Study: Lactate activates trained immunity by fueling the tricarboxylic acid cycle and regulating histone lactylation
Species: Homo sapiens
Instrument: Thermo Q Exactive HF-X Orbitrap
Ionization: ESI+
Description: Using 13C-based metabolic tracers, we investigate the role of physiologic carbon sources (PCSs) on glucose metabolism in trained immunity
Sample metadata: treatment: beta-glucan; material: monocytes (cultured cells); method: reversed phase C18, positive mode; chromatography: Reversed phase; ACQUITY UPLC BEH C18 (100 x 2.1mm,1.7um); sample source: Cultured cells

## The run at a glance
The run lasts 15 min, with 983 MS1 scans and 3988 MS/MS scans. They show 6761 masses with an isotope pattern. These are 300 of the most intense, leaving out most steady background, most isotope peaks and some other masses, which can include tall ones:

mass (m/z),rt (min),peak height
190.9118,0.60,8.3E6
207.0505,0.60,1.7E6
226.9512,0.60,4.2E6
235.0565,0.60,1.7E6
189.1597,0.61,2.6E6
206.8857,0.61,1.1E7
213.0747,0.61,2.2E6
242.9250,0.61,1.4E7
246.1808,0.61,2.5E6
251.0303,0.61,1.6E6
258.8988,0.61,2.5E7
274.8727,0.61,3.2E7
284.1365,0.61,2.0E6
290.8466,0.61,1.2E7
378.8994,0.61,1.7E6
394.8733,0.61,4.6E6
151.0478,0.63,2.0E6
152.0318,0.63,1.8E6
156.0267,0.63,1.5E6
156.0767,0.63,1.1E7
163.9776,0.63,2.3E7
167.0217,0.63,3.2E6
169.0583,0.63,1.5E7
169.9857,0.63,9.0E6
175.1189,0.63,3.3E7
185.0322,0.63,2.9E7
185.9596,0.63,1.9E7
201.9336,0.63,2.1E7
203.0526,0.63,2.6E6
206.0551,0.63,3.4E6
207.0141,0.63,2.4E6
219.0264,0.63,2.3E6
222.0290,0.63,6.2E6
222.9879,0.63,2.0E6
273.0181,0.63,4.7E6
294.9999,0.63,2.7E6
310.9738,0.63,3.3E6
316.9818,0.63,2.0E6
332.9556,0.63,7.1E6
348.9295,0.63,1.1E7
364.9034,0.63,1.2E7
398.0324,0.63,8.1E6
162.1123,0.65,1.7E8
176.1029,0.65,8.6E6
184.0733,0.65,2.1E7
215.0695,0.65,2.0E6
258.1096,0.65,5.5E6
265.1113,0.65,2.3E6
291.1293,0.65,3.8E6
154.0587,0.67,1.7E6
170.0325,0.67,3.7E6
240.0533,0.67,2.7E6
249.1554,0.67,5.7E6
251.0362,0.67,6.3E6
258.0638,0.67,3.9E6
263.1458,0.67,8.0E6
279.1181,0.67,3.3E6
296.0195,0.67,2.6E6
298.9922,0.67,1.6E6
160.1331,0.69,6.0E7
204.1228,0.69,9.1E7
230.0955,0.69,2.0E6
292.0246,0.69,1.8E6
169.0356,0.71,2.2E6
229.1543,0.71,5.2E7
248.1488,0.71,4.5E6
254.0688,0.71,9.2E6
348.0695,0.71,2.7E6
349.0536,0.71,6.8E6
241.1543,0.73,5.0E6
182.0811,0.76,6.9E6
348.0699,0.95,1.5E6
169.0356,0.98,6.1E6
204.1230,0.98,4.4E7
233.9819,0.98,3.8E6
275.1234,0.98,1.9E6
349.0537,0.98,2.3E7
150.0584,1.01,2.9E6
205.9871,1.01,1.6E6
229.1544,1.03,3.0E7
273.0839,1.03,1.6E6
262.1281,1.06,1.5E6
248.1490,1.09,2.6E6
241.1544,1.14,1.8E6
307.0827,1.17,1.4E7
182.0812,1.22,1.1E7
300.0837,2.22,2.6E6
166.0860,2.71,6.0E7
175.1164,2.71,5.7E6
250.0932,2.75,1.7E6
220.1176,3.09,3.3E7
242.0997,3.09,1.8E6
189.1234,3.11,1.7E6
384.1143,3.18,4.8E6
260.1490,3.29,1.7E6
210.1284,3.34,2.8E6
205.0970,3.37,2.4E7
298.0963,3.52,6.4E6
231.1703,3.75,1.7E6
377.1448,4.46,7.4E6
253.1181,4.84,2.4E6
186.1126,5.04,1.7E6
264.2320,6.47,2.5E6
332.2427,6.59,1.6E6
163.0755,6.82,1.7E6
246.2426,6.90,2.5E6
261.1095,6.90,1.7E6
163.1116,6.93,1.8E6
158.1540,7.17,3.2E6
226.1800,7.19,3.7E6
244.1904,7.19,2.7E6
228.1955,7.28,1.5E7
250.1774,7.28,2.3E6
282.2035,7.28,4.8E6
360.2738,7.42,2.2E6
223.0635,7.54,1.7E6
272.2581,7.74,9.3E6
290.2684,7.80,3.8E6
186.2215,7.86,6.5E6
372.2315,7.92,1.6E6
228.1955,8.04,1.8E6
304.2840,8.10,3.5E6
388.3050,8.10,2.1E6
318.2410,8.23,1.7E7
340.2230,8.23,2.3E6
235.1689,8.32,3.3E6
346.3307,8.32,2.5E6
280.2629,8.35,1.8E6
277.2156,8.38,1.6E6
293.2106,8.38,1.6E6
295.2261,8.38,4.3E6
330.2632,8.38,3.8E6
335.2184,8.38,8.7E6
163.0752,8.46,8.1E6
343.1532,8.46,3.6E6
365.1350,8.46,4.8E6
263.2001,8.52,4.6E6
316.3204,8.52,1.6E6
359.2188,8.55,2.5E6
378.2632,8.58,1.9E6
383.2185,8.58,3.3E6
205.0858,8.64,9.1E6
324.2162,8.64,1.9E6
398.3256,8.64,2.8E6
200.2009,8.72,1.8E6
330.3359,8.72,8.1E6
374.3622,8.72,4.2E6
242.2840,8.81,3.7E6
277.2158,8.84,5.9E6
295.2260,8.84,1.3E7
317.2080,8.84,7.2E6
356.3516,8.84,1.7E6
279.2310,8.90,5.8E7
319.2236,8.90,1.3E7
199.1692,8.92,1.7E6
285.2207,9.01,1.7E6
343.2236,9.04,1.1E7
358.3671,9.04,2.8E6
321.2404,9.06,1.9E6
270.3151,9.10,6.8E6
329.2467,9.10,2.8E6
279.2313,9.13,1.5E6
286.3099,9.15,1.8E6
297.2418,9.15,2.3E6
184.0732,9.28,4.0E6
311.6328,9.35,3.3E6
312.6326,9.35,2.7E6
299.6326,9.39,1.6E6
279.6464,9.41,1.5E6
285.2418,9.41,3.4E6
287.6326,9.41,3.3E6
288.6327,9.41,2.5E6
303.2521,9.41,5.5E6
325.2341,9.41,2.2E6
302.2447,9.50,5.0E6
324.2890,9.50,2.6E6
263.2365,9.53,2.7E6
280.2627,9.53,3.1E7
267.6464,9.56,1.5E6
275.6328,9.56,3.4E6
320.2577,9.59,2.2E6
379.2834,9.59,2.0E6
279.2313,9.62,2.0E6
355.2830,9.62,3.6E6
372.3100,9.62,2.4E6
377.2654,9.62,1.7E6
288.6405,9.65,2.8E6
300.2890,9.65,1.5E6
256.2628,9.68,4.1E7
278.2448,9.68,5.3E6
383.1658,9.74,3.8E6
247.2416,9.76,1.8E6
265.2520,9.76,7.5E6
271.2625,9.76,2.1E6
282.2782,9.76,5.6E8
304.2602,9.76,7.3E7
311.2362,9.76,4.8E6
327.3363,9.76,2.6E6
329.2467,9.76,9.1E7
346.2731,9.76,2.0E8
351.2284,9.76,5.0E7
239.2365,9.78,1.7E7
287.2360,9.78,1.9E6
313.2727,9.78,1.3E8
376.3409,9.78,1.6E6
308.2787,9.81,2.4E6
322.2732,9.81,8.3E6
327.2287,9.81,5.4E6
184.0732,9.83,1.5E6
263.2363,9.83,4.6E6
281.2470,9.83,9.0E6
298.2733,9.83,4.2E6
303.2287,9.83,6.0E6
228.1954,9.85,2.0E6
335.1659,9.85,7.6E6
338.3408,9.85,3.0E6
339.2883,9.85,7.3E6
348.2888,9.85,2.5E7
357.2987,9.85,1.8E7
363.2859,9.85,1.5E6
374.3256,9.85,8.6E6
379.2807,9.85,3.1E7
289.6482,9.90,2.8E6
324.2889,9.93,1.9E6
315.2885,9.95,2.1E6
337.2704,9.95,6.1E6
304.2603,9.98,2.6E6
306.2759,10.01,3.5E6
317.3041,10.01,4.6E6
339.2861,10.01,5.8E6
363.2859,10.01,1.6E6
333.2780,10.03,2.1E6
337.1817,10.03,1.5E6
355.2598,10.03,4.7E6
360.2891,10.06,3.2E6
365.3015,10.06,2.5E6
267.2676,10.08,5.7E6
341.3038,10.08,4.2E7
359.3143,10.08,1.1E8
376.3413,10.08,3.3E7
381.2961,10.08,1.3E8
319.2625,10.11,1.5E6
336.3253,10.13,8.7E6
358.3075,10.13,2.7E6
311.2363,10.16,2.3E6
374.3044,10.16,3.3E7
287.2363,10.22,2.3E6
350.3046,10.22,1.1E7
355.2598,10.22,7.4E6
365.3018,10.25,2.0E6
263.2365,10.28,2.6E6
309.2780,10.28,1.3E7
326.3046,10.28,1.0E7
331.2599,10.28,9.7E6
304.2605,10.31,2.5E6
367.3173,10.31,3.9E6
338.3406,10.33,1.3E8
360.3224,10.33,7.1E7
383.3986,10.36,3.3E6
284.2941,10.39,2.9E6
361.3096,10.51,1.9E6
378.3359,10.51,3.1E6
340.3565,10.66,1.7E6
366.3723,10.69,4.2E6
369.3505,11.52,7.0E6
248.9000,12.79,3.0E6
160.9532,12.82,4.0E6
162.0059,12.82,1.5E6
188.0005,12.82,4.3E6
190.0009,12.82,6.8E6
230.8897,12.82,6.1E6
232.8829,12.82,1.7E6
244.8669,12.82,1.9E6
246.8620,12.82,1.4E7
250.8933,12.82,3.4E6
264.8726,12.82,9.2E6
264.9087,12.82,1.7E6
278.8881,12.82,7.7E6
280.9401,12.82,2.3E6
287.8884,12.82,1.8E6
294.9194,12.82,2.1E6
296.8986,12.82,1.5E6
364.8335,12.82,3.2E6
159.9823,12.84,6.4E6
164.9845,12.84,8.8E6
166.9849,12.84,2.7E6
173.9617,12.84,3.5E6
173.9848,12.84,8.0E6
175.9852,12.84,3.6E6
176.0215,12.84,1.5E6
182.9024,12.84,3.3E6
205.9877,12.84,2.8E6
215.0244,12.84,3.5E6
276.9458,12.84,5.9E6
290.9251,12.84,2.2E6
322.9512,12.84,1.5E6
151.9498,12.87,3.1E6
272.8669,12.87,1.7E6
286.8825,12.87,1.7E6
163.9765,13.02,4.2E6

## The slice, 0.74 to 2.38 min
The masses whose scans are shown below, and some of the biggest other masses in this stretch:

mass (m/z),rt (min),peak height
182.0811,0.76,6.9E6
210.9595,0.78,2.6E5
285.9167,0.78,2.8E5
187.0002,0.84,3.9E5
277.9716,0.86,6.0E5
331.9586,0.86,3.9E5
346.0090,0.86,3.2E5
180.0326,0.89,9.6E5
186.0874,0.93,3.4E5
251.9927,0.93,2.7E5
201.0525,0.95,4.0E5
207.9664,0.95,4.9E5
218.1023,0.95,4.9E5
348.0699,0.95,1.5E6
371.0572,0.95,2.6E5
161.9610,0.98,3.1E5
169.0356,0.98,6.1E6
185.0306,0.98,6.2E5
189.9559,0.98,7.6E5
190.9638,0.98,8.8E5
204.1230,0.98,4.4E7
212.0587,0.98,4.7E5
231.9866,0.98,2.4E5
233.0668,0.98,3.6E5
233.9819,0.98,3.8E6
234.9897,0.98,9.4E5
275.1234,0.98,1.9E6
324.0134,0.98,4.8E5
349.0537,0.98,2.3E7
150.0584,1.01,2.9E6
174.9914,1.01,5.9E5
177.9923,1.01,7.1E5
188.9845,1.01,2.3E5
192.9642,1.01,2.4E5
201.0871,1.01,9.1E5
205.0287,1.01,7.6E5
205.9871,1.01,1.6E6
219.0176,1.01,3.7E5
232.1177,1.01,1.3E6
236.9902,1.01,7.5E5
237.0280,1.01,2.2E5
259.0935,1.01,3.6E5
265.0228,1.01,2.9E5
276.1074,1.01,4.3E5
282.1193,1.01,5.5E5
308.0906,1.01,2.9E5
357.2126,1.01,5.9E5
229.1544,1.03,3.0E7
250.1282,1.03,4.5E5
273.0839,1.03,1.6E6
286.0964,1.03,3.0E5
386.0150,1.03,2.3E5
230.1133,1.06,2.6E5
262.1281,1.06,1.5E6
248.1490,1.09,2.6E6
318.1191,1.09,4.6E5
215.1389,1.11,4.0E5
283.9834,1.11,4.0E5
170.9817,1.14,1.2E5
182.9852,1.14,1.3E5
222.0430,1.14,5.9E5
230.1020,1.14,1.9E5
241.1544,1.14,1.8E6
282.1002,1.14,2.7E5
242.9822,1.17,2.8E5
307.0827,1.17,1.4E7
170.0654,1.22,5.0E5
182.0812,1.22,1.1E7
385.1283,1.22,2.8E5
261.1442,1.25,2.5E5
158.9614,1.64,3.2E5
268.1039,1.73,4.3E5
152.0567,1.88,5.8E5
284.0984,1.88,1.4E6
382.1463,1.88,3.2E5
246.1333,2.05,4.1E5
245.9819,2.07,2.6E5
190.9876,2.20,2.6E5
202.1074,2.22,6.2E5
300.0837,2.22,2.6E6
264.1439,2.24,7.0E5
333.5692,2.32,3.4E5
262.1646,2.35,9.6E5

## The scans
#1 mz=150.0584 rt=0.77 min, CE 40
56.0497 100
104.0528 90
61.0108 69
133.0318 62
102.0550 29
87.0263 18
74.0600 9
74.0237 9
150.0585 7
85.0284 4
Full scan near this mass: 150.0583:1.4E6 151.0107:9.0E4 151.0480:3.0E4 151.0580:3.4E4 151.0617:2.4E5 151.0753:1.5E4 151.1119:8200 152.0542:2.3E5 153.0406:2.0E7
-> The precursor loses CH2O2 (formic acid (or H2O + CO)) to 104.0528. Putatively Methionine (C5H11NO2S, [M+H]+): CSCCC(N)C(=O)O A positional isomer or stereoisomer could give the same spectrum. Belongs to Carboxylic acids and derivatives.

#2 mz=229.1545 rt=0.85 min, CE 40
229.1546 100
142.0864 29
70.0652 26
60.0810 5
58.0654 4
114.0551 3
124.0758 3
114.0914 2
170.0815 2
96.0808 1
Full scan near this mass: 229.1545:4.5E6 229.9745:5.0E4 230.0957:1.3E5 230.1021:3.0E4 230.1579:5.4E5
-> Assigned ions: 142.0864 C7H12NO2+, 70.0652 C4H8N+, 60.0810 C3H10N+. Likely Tmap, CC(C(=O)N1CCCC1C(=O)[O-])[N+](C)(C)C (C11H21N2O3, [M]+). Class: Carboxylic acids and derivatives.
Chance of each structure for C11H20N2O3 [M]+:
- 0.70 Tmap, CC(C(=O)N1CCCC1C(=O)[O-])[N+](C)(C)C
- 0.30 other

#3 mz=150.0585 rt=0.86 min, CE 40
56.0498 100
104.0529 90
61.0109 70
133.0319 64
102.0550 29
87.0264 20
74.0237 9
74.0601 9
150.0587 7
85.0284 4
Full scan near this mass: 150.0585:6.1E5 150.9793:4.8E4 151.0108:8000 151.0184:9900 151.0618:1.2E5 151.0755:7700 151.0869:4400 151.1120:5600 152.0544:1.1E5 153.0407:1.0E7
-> Neutral losses: H3N (ammonia) to 133.0319, CH2O2 (formic acid (or H2O + CO)) to 104.0529. Neutral formula C5H11NO2S ([M+H]+); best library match Methionine, SMILES NC(CCSC)C(=O)O. Isomers are not excluded. Class: Organic acids and derivatives / Carboxylic acids and derivatives.

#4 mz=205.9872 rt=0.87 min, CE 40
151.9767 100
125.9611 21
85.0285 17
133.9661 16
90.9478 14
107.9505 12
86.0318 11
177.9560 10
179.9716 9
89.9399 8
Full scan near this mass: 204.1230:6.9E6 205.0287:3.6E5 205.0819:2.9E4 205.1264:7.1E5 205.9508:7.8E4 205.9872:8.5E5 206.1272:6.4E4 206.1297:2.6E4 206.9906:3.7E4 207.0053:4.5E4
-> Reads as inorganic or metal-containing ion.

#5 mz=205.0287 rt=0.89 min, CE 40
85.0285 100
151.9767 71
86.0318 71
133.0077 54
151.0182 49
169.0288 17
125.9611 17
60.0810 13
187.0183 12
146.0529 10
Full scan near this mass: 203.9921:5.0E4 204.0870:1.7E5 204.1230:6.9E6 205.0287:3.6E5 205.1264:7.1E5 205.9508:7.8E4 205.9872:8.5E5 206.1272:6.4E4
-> Fragments with one fitting formula: 85.0285 C4H5O2+. Often a marker: 85.0285 (the acylcarnitine marker); isomers are possible. The spectrum may be mixed.

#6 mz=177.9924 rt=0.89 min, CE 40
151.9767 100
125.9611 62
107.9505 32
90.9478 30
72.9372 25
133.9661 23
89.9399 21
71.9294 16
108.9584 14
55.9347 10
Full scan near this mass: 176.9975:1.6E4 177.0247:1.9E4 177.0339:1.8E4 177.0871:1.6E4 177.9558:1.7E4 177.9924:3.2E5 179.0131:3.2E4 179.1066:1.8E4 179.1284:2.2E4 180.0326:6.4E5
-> Reads as inorganic or metal-containing ion.

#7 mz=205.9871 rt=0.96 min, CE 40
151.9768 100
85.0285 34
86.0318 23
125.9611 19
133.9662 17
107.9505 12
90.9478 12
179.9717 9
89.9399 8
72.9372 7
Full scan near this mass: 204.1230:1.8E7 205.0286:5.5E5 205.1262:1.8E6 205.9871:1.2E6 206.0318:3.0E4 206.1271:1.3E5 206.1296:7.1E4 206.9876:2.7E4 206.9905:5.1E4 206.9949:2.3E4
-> Reads as inorganic or metal-containing ion.

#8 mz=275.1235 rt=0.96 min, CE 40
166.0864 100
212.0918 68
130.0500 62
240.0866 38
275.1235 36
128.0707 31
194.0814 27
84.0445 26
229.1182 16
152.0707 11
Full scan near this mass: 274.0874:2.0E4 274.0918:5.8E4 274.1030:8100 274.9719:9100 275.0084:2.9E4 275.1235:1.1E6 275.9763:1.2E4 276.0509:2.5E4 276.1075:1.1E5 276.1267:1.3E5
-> Fragment formulas: 212.0918 C10H14NO4+, 166.0864 C9H12NO2+, 130.0500 C5H8NO3+. Likely formula C11H18N2O6 ([M+H]+, ion C11H19N2O6+). Class: Carboxylic acids and derivatives.

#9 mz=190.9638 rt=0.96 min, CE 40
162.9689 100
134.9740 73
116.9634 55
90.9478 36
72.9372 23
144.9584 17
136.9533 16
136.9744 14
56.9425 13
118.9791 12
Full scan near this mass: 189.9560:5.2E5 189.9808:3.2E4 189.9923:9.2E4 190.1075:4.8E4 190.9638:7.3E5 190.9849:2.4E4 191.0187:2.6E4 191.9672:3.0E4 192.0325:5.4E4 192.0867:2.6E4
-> Reads as inorganic or metal-containing ion.

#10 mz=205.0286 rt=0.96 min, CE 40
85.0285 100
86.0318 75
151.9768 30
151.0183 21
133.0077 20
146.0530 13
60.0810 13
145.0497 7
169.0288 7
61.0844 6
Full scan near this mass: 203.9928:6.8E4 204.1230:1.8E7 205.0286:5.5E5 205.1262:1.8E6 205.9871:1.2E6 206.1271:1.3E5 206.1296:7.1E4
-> Fragments with one fitting formula: 85.0285 C4H5O2+. Often a marker: 85.0285 (the acylcarnitine marker); isomers are possible. The spectrum may be mixed.

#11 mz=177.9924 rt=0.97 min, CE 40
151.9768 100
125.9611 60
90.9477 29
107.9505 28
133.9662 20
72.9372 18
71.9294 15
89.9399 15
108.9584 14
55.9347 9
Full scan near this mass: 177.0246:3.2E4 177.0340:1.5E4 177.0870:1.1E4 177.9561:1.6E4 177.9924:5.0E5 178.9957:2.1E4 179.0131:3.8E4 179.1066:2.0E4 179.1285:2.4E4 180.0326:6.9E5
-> Reads as inorganic or metal-containing ion.

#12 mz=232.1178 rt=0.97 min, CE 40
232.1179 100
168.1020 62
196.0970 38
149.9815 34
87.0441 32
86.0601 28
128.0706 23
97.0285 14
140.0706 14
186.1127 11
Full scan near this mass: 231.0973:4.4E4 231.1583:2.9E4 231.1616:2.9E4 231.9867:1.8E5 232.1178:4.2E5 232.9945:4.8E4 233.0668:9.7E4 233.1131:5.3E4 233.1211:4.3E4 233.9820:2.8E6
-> Losses from the precursor: 2 H2O to 196.0970, CH2O2 to 186.1127, CH2O2 + H2O to 168.1020, C6H10O4 to 86.0601. Assigned ions: 196.0970 C10H14NO3+, 168.1020 C9H14NO2+, 87.0441 C4H7O2+, 86.0601 C4H8NO+. Likely formula C10H17NO5 ([M+H]+, ion C10H18NO5+).

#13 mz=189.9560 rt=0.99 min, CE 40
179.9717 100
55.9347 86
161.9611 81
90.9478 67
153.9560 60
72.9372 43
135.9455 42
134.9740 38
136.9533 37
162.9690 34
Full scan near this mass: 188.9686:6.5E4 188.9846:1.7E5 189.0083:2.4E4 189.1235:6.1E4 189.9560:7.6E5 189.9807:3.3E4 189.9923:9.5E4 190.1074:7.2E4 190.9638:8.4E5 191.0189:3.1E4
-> Reads as inorganic or metal-containing ion.

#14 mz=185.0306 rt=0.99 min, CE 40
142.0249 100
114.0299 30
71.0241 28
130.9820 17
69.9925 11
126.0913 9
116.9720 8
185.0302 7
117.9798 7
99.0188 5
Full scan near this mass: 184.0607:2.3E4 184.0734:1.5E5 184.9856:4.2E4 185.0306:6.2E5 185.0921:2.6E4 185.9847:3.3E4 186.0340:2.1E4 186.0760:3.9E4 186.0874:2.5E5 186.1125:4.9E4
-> Fragments: 142.0249 C4H4N3O3+, 114.0299 C3H4N3O2+, 71.0241 C2H3N2O+, 69.9925 C2NO2+. Likely formula C5H4N4O4 ([M+H]+, ion C5H5N4O4+). Class: Imidazopyrimidines.
Chance of each structure for C5H4N4O4 [M+H]+:
- 0.36 5-Hydroxyisourate, O=C1N=C(O)C2(O)NC(O)=NC2=N1
- 0.22 1,3,6,8-Tetraazaspiro[4.4]nonane-2,4,7,9-tetrone, O=C1NC(=O)C2(N1)NC(=O)NC2=O
- 0.10 4-hydroxy-3,9-dihydropurine-2,6,8-trione, O=C1N=C2C(=O)NC(=O)NC2(O)N1
- 0.07 O=C1NC(=O)C23NC(=O)NC2(N1)O3
- 0.07 8,8-dihydroxy-3H-purine-2,6-dione, O=c1[nH]c(=O)c2c([nH]1)=NC(O)(O)N=2
- 0.18 other

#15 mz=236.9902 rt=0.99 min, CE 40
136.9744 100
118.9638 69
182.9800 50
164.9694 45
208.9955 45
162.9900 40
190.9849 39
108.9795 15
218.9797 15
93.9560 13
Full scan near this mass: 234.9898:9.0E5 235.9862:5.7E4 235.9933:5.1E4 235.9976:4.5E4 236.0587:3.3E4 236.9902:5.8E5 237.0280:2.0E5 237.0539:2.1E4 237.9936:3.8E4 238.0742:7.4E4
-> Reads as inorganic or metal-containing ion.

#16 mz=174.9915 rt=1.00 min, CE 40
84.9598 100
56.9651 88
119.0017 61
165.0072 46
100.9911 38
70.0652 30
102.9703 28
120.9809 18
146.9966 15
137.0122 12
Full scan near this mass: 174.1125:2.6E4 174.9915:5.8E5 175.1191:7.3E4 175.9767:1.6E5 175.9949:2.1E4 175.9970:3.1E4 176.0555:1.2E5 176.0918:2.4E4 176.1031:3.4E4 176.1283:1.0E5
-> Likely calcium adduct ion: CaC4H7O5+.

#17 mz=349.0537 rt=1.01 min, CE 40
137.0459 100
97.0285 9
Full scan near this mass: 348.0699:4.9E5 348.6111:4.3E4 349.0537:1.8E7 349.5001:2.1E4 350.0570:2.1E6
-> Assigned product ions: 137.0459 C5H5N4O+, 97.0285 C5H5O2+. Likely Inosine-5'-monophosphate, O=c1nc[nH]c2c1ncn2C1OC(COP(=O)(O)O)C(O)C1O (C10H13N4O8P, [M+H]+). Class: Purine nucleotides.
Chance of each structure for C10H13N4O8P [M+H]+:
- 0.88 Inosine-5'-monophosphate, O=c1nc[nH]c2c1ncn2C1OC(COP(=O)(O)O)C(O)C1O
- 0.12 other

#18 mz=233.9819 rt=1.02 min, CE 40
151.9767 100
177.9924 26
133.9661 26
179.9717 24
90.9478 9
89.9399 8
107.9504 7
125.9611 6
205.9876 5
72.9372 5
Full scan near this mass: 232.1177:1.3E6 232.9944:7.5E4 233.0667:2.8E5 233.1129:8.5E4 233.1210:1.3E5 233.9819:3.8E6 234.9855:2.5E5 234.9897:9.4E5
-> Reads as inorganic or metal-containing ion.

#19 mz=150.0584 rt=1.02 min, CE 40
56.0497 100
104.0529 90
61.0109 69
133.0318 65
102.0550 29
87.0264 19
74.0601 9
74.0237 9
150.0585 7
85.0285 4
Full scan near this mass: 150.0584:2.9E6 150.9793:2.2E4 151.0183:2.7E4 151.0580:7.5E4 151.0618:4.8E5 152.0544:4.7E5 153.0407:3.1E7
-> Losses: H3N (ammonia) to 133.0318, CH2O2 (formic acid (or H2O + CO)) to 104.0529, CH4S (methanethiol) to 102.0550. [M+H]+ of Methionine (C5H11NO2S); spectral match. C(=O)(O)C(N)CCSC Stereochemistry is not determined. Belongs to Organic acids and derivatives > Carboxylic acids and derivatives.

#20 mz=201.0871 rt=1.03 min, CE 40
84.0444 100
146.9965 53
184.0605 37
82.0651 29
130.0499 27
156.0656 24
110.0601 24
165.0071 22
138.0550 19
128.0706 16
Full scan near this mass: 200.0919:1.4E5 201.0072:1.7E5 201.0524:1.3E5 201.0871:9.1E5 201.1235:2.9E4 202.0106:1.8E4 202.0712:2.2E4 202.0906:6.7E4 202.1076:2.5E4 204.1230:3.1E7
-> Assigned ions: 184.0605 C8H10NO4+, 84.0444 C4H6NO+, 82.0651 C5H8N+. The ion is C8H13N2O4+. Class: Carboxylic acids and derivatives.

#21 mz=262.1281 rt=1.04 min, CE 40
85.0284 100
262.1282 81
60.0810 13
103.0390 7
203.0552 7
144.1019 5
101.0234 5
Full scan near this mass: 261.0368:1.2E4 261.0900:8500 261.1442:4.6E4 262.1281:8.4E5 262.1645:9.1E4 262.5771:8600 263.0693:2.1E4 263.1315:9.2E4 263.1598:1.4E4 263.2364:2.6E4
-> Losses: C3H9N (trimethylamine) to 203.0552. Characteristic ions: 85.0284 acylcarnitine marker, 60.0810 protonated trimethylamine. [M+H]+ of CAR 4:1;O2, C11H19NO6; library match, given at the level the spectrum supports. Only the carbons, unsaturation and extra oxygens of the chain are known. Belongs to acylcarnitine.

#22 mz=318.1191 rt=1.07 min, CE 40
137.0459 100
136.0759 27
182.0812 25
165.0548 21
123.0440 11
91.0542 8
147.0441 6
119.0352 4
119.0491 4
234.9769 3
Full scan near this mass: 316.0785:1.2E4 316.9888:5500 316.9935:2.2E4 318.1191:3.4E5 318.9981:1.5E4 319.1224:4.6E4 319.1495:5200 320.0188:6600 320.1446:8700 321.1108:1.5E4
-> Fragments with one fitting formula: 136.0759 C8H10NO+, 91.0542 C7H7+. Often a marker: 136.0759 (tyrosine immonium); isomers are possible. Tentative formulas, best first: C14H24NO3S2+ 0.19.

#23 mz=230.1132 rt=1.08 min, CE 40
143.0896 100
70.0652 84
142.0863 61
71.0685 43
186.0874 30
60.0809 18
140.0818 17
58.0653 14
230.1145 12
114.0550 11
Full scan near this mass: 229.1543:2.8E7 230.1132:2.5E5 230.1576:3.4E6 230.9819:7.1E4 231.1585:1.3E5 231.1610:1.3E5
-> Ion formula probably C9H16N3O4+. This spectrum alone may not be enough to confirm it. The spectrum may be mixed.
Chance of each structure for C9H15N3O4 [M+H]+:
- 0.10 prolylasparagine, NC(=O)CC(NC(=O)C1CCCN1)C(=O)O
- 0.90 other

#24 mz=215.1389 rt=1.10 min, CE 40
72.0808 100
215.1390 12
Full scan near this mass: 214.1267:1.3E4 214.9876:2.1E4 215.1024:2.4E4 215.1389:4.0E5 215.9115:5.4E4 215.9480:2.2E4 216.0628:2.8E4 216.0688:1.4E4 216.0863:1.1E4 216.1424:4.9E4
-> Likely formula C10H18N2O3 ([M+H]+, ion C10H19N2O3+). Class: Carboxylic acids and derivatives.
Chance of each structure for C10H18N2O3 [M+H]+:
- 0.44 CC(C(=O)N1CCCC1C(=O)O)N(C)C
- 0.07 Valylproline, CC(C)C(N)C(=O)N1CCCC1C(=O)O
- 0.03 CNC(C)(C)C(=O)N1CCCC1C(=O)O
- 0.46 other

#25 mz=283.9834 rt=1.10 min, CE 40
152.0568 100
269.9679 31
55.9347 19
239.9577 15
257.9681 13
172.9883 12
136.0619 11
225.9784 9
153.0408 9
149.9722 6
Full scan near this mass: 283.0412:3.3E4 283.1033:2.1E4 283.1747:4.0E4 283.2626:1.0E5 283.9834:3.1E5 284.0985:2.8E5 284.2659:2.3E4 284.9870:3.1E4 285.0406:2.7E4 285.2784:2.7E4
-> Reads as inorganic or metal-containing ion. The spectrum may be mixed.

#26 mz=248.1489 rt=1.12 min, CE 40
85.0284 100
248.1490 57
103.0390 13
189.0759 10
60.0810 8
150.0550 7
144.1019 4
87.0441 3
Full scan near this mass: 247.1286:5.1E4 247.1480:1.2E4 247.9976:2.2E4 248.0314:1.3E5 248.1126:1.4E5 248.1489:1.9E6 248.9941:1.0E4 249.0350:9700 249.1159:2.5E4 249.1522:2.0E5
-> Losses: C3H9N (trimethylamine) to 189.0759. Marker ions: 85.0284 acylcarnitine marker, 60.0810 protonated trimethylamine. [M+H]+ of CAR 4:0;O, C11H21NO5; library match, given at the level the spectrum supports. Belongs to acylcarnitine.

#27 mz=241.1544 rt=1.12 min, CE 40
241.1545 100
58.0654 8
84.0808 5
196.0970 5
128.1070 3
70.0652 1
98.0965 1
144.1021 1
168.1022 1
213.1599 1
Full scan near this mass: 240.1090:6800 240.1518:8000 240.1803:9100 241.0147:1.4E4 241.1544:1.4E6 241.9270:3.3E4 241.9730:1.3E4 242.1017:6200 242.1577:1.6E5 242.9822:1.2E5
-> The ion is C12H21N2O3+. Class: Carboxylic acids and derivatives.

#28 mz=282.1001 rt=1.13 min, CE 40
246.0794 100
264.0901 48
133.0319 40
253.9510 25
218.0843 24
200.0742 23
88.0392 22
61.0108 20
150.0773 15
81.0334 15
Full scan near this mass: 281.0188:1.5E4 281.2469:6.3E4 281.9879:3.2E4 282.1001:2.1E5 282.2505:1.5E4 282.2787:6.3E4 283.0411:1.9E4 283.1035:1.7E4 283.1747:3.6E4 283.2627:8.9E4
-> Assigned product ions: 264.0901 C10H18NO5S+, 246.0794 C10H16NO4S+, 218.0843 C9H16NO3S+, 200.0742 C9H14NO2S+, 133.0319 C5H9O2S+, 88.0392 C3H6NO2+. Likely formula C10H19NO6S ([M+H]+, ion C10H20NO6S+). Class: Carboxylic acids and derivatives.
Chance of each structure for C10H19NO6S [M+H]+:
- 0.06 CSCCC(NC(=O)C(O)CC(O)CO)C(=O)O (in silico)
- 0.05 CSCCC(NCC(=O)C(O)C(O)CO)C(=O)O
- 0.89 other

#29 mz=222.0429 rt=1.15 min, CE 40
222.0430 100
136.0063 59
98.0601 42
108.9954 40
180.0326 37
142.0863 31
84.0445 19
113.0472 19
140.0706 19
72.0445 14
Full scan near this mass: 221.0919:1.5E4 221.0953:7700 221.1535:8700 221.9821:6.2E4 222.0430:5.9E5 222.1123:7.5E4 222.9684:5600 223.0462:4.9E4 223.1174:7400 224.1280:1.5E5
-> Assigned product ions: 136.0063 C3H6NO3S+, 108.9954 C2H5O3S+, 98.0601 C5H8NO+. Level 4: C7H11NO5S | [M+H]+.

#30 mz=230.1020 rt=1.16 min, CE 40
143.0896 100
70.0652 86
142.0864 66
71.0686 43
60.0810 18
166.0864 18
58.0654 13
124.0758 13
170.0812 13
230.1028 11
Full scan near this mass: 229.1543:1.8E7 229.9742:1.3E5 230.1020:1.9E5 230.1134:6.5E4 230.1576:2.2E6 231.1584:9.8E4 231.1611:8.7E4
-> Ion formula probably C10H16NO5+. The spectrum may be mixed.
Chance of each structure:
- 0.07 Malonylcarnitine, C[N+](C)(C)CC(CC(=O)[O-])OC(=O)CC(=O)O as [M+H-H2O]+
- 0.04 CC(CC(=O)O)C(=O)N1CCCC1C(=O)O as [M+H]+
- 0.89 other

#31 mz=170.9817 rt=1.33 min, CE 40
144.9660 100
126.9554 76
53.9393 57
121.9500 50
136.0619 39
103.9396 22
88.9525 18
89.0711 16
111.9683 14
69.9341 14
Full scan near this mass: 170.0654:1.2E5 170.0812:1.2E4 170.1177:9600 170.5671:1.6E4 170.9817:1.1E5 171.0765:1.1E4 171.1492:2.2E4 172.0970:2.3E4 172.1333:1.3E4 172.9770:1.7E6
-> Reads as inorganic or metal-containing ion.

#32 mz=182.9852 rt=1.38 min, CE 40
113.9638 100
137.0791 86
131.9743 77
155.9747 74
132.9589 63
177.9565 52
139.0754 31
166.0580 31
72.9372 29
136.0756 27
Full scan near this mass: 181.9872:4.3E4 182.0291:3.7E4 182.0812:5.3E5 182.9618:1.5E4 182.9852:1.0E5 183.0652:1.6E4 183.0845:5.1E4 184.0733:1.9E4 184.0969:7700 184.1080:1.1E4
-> Reads as inorganic or metal-containing ion. A better scan would help confirm this. The spectrum may be mixed.

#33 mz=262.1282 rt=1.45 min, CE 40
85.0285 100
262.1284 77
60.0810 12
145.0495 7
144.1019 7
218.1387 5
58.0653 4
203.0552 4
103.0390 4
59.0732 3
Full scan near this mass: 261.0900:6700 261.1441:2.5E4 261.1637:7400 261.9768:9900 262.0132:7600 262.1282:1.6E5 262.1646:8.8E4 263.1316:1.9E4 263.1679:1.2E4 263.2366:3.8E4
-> Fragments: 85.0285 C4H5O2+, 60.0810 C3H10N+. [M+H]+ of CAR 4:1;O2, C11H19NO6 (rule-based lipid annotation).

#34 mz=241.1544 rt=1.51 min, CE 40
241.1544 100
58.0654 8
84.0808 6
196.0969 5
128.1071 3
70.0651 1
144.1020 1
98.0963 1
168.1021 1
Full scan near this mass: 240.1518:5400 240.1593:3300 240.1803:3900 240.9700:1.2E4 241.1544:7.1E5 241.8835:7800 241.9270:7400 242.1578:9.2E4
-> Assigned product ions: 196.0969 C10H14NO3+, 84.0808 C5H10N+, 58.0654 C3H8N+. The ion is C12H21N2O3+. Class: Carboxylic acids and derivatives.

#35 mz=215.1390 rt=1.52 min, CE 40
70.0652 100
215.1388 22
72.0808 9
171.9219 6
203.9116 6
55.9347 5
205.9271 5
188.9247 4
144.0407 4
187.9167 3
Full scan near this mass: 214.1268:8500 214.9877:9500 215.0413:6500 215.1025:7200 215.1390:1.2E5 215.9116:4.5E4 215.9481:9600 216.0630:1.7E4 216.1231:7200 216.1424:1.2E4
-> Assigned ions: 72.0808 C4H10N+, 70.0652 C4H8N+. Likely formula C10H18N2O3 ([M+H]+, ion C10H19N2O3+). Class: Carboxylic acids and derivatives.
Chance of each structure for C10H18N2O3 [M+H]+:
- 0.22 H-Pro-Val-OH, CC(C)C(NC(=O)C1CCCN1)C(=O)O
- 0.78 other

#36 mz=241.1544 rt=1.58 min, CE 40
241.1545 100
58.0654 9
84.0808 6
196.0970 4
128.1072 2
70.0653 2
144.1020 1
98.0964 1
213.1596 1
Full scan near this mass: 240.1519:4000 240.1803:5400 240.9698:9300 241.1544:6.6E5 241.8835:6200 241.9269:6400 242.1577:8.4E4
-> Assigned product ions: 196.0970 C10H14NO3+, 144.1020 C7H14NO2+, 128.1072 C7H14NO+, 84.0808 C5H10N+, 70.0653 C4H8N+, 58.0654 C3H8N+. The ion is C12H21N2O3+. Class: Carboxylic acids and derivatives.

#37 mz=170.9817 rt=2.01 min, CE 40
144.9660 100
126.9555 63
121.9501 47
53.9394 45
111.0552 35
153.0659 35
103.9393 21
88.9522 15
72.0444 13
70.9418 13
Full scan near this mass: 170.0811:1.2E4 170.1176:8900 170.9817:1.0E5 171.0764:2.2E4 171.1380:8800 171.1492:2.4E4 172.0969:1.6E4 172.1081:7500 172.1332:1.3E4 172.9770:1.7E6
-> Reads as inorganic or metal-containing ion.

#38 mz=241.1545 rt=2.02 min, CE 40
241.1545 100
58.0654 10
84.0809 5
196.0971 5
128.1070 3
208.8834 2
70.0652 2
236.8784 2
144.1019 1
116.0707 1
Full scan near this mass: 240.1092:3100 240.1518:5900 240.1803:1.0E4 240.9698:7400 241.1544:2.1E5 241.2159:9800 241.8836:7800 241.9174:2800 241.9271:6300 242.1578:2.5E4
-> Assigned product ions: 196.0971 C10H14NO3+, 144.1019 C7H14NO2+, 128.1070 C7H14NO+, 84.0809 C5H10N+, 70.0652 C4H8N+, 58.0654 C3H8N+. The ion is C12H21N2O3+. Class: Carboxylic acids and derivatives.

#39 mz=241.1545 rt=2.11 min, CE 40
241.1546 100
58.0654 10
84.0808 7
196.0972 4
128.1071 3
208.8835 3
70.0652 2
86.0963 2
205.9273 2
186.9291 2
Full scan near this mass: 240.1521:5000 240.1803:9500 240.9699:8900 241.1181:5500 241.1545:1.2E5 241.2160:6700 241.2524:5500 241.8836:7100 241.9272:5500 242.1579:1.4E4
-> Peaks explained: 196.0972 C10H14NO3+, 84.0808 C5H10N+, 58.0654 C3H8N+. The ion is C12H21N2O3+. Class: Carboxylic acids and derivatives.

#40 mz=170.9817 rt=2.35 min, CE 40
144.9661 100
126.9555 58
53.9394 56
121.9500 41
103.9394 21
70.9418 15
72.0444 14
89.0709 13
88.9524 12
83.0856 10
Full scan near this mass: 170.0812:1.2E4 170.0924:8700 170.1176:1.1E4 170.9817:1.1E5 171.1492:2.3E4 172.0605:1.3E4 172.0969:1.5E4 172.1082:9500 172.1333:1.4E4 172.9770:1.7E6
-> Reads as inorganic or metal-containing ion.

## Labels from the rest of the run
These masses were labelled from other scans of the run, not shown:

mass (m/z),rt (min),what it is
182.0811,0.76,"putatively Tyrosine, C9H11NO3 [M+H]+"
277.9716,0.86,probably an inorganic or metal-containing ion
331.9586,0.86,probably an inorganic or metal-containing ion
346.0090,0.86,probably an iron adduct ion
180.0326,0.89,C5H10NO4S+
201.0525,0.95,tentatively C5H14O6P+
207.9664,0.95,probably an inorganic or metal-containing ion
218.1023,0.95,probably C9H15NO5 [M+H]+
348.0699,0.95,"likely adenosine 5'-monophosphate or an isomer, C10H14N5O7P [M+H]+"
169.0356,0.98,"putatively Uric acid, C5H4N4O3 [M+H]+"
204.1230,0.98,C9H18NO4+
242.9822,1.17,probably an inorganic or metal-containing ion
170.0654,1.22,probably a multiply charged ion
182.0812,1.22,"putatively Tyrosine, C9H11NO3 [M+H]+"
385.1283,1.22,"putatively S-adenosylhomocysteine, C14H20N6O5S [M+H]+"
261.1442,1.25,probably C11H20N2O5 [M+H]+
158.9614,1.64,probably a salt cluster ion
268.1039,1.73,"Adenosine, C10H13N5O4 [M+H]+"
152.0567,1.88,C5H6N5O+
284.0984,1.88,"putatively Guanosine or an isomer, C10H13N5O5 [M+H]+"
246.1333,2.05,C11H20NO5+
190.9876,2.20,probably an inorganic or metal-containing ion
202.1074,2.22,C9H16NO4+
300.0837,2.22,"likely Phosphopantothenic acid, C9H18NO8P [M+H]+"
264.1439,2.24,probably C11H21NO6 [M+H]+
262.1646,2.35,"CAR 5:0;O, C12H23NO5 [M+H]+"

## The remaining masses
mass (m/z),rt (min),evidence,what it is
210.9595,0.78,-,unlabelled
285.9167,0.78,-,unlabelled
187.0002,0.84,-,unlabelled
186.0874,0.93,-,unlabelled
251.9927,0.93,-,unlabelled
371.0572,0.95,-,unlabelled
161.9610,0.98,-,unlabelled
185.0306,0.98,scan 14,probably C5H4N4O4 [M+H]+
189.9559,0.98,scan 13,probably an inorganic or metal-containing ion
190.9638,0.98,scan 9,probably an inorganic or metal-containing ion
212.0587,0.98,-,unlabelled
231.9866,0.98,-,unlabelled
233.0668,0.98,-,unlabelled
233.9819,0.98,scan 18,probably an inorganic or metal-containing ion
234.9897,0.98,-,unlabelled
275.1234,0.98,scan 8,probably C11H18N2O6 [M+H]+
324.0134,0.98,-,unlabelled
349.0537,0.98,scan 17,"likely Inosine-5'-monophosphate, C10H13N4O8P [M+H]+"
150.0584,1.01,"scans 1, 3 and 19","putatively Methionine, C5H11NO2S [M+H]+"
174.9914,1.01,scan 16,probably a calcium adduct ion
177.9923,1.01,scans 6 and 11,probably an inorganic or metal-containing ion
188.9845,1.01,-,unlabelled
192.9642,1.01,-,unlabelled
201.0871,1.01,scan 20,C8H13N2O4+
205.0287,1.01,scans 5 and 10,unlabelled
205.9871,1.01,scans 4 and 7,probably an inorganic or metal-containing ion
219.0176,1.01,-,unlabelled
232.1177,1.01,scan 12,probably C10H17NO5 [M+H]+
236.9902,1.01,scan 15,probably an inorganic or metal-containing ion
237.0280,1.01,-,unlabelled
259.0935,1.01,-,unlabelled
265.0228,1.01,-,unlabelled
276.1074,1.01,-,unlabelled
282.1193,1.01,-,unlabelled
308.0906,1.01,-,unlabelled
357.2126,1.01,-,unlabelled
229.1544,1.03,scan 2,"likely Tmap, C11H21N2O3 [M]+"
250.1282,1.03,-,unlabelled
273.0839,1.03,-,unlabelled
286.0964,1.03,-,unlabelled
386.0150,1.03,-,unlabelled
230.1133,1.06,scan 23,tentatively C9H16N3O4+ (the spectrum may be mixed)
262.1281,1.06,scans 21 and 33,"putatively CAR 4:1;O2, C11H19NO6 [M+H]+"
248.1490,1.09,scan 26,"putatively CAR 4:0;O, C11H21NO5 [M+H]+"
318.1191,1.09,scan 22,unlabelled
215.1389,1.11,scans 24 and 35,probably C10H18N2O3 [M+H]+
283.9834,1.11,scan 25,probably an inorganic or metal-containing ion
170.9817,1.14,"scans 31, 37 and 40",probably an inorganic or metal-containing ion
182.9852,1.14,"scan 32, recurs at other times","probably an inorganic or metal-containing ion (perhaps background, or a peak's tail)"
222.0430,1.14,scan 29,probably C7H11NO5S [M+H]+
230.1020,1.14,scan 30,tentatively C10H16NO5+ (the spectrum may be mixed)
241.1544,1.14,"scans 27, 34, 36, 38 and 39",C12H21N2O3+
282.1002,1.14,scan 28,probably C10H19NO6S [M+H]+
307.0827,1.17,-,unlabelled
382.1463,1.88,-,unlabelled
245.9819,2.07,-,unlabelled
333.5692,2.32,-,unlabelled